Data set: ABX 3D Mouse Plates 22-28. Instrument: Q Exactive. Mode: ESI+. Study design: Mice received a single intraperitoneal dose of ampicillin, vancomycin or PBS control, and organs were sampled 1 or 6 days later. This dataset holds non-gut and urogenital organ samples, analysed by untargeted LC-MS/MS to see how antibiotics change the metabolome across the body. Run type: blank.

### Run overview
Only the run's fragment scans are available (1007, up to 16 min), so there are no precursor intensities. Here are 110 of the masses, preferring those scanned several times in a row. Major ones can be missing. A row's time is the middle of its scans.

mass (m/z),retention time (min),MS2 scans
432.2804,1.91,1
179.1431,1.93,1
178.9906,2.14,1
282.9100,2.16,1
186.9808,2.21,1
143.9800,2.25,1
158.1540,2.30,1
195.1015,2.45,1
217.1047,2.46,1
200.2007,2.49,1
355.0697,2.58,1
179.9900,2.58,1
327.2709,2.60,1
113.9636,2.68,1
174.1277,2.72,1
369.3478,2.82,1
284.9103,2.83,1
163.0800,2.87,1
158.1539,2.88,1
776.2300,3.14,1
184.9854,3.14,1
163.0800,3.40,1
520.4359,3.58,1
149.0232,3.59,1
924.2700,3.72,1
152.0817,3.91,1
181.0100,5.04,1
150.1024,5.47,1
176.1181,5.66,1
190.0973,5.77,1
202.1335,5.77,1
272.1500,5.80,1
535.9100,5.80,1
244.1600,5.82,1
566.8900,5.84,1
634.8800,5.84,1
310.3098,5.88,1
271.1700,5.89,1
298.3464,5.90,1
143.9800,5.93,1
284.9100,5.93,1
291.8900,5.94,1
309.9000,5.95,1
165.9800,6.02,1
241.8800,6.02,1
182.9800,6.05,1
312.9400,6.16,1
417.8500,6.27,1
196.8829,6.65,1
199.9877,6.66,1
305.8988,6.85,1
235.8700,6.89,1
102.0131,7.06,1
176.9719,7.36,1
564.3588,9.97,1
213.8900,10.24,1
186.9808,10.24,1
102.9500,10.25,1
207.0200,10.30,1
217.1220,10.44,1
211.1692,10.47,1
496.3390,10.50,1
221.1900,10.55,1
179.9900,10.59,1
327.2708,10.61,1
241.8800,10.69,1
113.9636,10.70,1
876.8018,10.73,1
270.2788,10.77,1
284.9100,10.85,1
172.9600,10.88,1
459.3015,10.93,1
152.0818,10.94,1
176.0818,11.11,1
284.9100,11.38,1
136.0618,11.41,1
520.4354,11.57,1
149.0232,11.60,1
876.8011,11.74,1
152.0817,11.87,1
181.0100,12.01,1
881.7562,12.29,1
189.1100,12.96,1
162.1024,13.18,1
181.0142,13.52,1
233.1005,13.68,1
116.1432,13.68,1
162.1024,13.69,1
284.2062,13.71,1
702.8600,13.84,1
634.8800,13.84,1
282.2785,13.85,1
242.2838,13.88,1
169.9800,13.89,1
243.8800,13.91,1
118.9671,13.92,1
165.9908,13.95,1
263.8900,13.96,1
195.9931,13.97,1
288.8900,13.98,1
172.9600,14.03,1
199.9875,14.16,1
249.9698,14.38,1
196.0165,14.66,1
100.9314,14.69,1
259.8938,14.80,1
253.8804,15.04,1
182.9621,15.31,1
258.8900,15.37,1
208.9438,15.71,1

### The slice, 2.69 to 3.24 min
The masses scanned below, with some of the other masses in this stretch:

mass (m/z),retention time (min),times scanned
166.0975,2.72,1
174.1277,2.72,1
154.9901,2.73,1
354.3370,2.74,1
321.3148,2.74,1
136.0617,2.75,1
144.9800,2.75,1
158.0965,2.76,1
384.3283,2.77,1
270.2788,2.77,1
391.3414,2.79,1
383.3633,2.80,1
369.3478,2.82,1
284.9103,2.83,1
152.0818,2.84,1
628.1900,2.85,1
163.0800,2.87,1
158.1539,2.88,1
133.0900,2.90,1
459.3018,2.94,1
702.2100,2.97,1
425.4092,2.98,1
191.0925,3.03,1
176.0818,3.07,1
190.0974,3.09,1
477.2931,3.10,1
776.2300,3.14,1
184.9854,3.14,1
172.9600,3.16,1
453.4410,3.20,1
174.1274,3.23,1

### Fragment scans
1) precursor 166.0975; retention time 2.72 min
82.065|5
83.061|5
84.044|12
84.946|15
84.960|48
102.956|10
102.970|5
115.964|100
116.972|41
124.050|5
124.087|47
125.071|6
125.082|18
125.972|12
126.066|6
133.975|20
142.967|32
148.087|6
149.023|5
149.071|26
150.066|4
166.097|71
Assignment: Ion formula probably C8H12N3O+. Some main peaks are unassigned, so the spectrum may be mixed.

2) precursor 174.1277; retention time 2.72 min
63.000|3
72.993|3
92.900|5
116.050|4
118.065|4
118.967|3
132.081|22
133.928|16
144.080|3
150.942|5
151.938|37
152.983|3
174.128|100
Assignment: Ion formula probably C12H16N+.

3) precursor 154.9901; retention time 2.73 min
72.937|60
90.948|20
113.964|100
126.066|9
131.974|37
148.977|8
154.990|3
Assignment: Likely inorganic or metal-containing ion. Estimated probability 0.80.

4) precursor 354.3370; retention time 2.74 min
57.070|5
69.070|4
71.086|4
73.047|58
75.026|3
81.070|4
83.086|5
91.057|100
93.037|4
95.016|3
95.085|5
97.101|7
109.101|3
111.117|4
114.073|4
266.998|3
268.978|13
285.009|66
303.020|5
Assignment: Likely formula C22H40O2 ([M+NH4]+, ion C22H44NO2+). Some main peaks are unassigned, so the spectrum may be mixed.

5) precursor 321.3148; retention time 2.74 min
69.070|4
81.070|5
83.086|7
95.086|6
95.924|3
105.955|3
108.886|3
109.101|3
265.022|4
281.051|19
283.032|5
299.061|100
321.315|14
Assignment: No confident match or formula.

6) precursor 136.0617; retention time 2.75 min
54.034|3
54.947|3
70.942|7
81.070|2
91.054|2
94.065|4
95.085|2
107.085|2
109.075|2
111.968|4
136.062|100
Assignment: Ion formula probably C5H6N5+.

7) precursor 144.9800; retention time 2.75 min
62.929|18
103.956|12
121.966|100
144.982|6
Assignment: Likely inorganic or metal-containing ion. This scan alone may not settle the call. Estimated probability 0.78.

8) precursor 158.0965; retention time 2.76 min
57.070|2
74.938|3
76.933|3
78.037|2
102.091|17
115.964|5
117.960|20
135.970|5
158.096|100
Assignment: Likely inorganic or metal-containing ion. Estimated probability 0.80.

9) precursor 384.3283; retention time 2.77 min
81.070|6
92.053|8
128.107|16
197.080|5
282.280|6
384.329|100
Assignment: Level 4: C23H45NOS | [M+H]+.
Fragment ions: m/z 81.070 C6H9+ | m/z 92.053 C3H10NS+ | m/z 128.107 C7H14NO+ | m/z 282.280 C18H36NO+ | m/z 384.329 C23H46NOS+ (precursor)

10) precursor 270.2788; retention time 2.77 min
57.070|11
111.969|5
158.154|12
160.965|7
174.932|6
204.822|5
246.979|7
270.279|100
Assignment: Composition C17H36NO+; not identified further.

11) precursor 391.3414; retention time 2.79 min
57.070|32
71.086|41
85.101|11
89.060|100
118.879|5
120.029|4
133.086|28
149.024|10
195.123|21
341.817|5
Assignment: Tentatively 2-[2-[2-(2-tetradecoxyethoxy)ethoxy]ethoxy]ethanol, CCCCCCCCCCCCCCOCCOCCOCCOCCO or a related isomer (C22H46O5, [M+H]+). Estimated probability 0.52. Class: Organooxygen compounds.
Fragment ions: m/z 57.070 C4H9+ | m/z 71.086 C5H11+ | m/z 85.101 C6H13+ | m/z 195.123 C8H19O5+
Possible structures for C22H46O5 [M+H]+ (probability): 2-[2-[2-(2-tetradecoxyethoxy)ethoxy]ethoxy]ethanol, CCCCCCCCCCCCCCOCCOCCOCCOCCO: 38% | none of these: 62%

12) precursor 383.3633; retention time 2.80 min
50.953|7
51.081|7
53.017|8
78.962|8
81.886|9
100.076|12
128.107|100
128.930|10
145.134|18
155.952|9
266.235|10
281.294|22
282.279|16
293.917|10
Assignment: Likely formula C23H46N2O2 ([M+H]+, ion C23H47N2O2+). Estimated probability 0.92. Class: Fatty Acyls.
Fragment ions: m/z 100.076 C5H10NO+ | m/z 128.107 C7H14NO+ | m/z 145.134 C7H17N2O+ | m/z 281.294 C18H37N2+ | m/z 282.279 C18H36NO+

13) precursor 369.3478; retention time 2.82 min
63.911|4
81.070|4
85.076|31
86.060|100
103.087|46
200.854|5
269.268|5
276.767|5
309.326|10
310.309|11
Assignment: Likely formula C22H44N2O2 ([M+H]+, ion C22H45N2O2+). Estimated probability 0.98.
Fragment ions: m/z 81.070 C6H9+ | m/z 85.076 C4H9N2+ | m/z 86.060 C4H8NO+ | m/z 103.087 C4H11N2O+ | m/z 309.326 C20H41N2+ | m/z 310.309 C20H40NO+
Possible structures for C22H44N2O2 [M+H]+ (probability): CCCCCCCCCCCCCCCCCC(=O)NCCNC(C)=O (in silico): 17% | none of these: 83%

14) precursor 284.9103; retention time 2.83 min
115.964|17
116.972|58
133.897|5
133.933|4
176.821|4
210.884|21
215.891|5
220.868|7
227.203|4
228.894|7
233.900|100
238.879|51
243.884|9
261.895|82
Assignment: Likely inorganic or metal-containing ion. Estimated probability 0.80.

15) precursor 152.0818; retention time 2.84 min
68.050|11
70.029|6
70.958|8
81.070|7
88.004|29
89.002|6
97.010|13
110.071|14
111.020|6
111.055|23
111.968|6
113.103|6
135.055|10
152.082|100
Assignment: Ion formula probably C7H10N3O+. This scan alone may not settle the call.

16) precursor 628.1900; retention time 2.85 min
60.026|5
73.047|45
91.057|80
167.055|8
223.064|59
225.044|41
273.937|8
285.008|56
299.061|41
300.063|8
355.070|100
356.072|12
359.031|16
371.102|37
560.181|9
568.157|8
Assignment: Likely siloxane background ion. Estimated probability 0.95.

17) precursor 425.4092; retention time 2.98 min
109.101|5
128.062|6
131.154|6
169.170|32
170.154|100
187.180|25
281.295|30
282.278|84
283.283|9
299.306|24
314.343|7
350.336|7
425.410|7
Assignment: Likely formula C26H52N2O2 ([M+H]+, ion C26H53N2O2+). Estimated probability 0.98.
Fragment ions: m/z 109.101 C8H13+ | m/z 131.154 C7H19N2+ | m/z 169.170 C10H21N2+ | m/z 170.154 C10H20NO+ | m/z 187.180 C10H23N2O+ | m/z 281.295 C18H37N2+ | m/z 282.278 C18H36NO+ | m/z 299.306 C18H39N2O+ | m/z 314.343 C20H44NO+ | m/z 425.410 C26H53N2O2+ (precursor)
Possible structures for C26H52N2O2 [M+H]+ (probability): CCCCCCCCCCCCCCCC(=O)NCCNC(=O)CCCCCCC (in silico): 20% | none of these: 80%

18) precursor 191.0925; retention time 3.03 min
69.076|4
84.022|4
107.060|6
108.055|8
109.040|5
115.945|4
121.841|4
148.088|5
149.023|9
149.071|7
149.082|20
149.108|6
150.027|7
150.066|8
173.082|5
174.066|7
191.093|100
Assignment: Composition C9H11N4O+; not identified further. Estimated probability 1.00.
Fragment ions: m/z 107.060 C6H7N2+ | m/z 108.055 C5H6N3+ | m/z 109.040 C5H5N2O+ | m/z 148.088 C8H10N3+ | m/z 149.071 C8H9N2O+ | m/z 149.082 C7H9N4+ | m/z 150.066 C7H8N3O+ | m/z 173.082 C9H9N4+ | m/z 174.066 C9H8N3O+ | m/z 191.093 C9H11N4O+ (precursor)

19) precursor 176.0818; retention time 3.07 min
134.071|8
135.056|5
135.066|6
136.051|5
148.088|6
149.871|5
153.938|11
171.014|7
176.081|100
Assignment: Ion formula probably C9H10N3O+.

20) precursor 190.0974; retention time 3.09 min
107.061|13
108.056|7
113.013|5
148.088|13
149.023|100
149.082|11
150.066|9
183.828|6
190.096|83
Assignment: Likely formula C10H11N3O ([M+H]+, ion C10H12N3O+).

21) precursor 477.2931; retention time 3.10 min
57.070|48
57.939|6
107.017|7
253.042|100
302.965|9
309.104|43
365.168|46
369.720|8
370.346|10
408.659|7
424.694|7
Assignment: Ion formula probably C28H43FO3P+. Estimated probability 0.62.
Fragment ions: m/z 57.070 C4H9+ | m/z 309.104 C16H19FO3P+ | m/z 365.168 C20H27FO3P+
Possible structures for C28H42FO3P [M+H]+ (probability): CC(C)(C)c1ccc(OP(=O)(F)Oc2ccc(C(C)(C)C)cc2C(C)(C)C)c(C(C)(C)C)c1: 30% | none of these: 70%

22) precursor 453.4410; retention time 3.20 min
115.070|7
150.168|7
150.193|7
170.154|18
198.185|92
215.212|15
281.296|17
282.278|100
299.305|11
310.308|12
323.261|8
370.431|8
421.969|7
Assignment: Likely formula C28H56N2O2 ([M+H]+, ion C28H57N2O2+). Estimated probability 0.96.
Fragment ions: m/z 170.154 C10H20NO+ | m/z 198.185 C12H24NO+ | m/z 215.212 C12H27N2O+ | m/z 281.296 C18H37N2+ | m/z 282.278 C18H36NO+ | m/z 299.305 C18H39N2O+
Possible structures for C28H56N2O2 [M+H]+ (probability): CCCCCCCCCCCCCCCC(=O)NCCNC(=O)CCCCCCCCC (in silico): 21% | none of these: 79%

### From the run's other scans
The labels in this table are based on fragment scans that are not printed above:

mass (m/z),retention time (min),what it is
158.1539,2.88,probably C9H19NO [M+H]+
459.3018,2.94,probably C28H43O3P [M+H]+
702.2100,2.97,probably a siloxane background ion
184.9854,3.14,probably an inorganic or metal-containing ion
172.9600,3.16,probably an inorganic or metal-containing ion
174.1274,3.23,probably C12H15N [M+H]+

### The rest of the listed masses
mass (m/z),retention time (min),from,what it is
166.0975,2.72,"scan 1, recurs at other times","tentatively C8H12N3O+ (the spectrum may be mixed) (perhaps background, or a peak's tail)"
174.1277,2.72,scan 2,tentatively C12H16N+
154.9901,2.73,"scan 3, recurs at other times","probably an inorganic or metal-containing ion (perhaps background, or a peak's tail)"
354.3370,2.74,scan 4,probably C22H40O2 [M+NH4]+ (the spectrum may be mixed)
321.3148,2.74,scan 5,no label
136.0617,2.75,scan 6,tentatively C5H6N5+
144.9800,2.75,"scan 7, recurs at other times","probably an inorganic or metal-containing ion (perhaps background, or a peak's tail)"
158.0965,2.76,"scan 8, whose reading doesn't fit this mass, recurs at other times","no label (perhaps background, or a peak's tail)"
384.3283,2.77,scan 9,probably C23H45NOS [M+H]+
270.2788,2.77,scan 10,probably C17H36NO+
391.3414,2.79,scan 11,"tentatively 2-[2-[2-(2-tetradecoxyethoxy)ethoxy]ethoxy]ethanol or an isomer, C22H46O5 [M+H]+, usually a lab contaminant"
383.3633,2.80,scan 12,probably C23H46N2O2 [M+H]+
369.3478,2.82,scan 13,probably C22H44N2O2 [M+H]+
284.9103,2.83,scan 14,probably an inorganic or metal-containing ion
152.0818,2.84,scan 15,tentatively C7H10N3O+
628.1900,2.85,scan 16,probably a siloxane background ion
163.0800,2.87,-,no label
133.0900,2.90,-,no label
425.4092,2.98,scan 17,probably C26H52N2O2 [M+H]+
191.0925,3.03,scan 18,C9H11N4O+
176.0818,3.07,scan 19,tentatively C9H10N3O+
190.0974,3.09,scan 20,probably C10H11N3O [M+H]+
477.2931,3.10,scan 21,tentatively C28H43FO3P+
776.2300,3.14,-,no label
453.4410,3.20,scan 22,probably C28H56N2O2 [M+H]+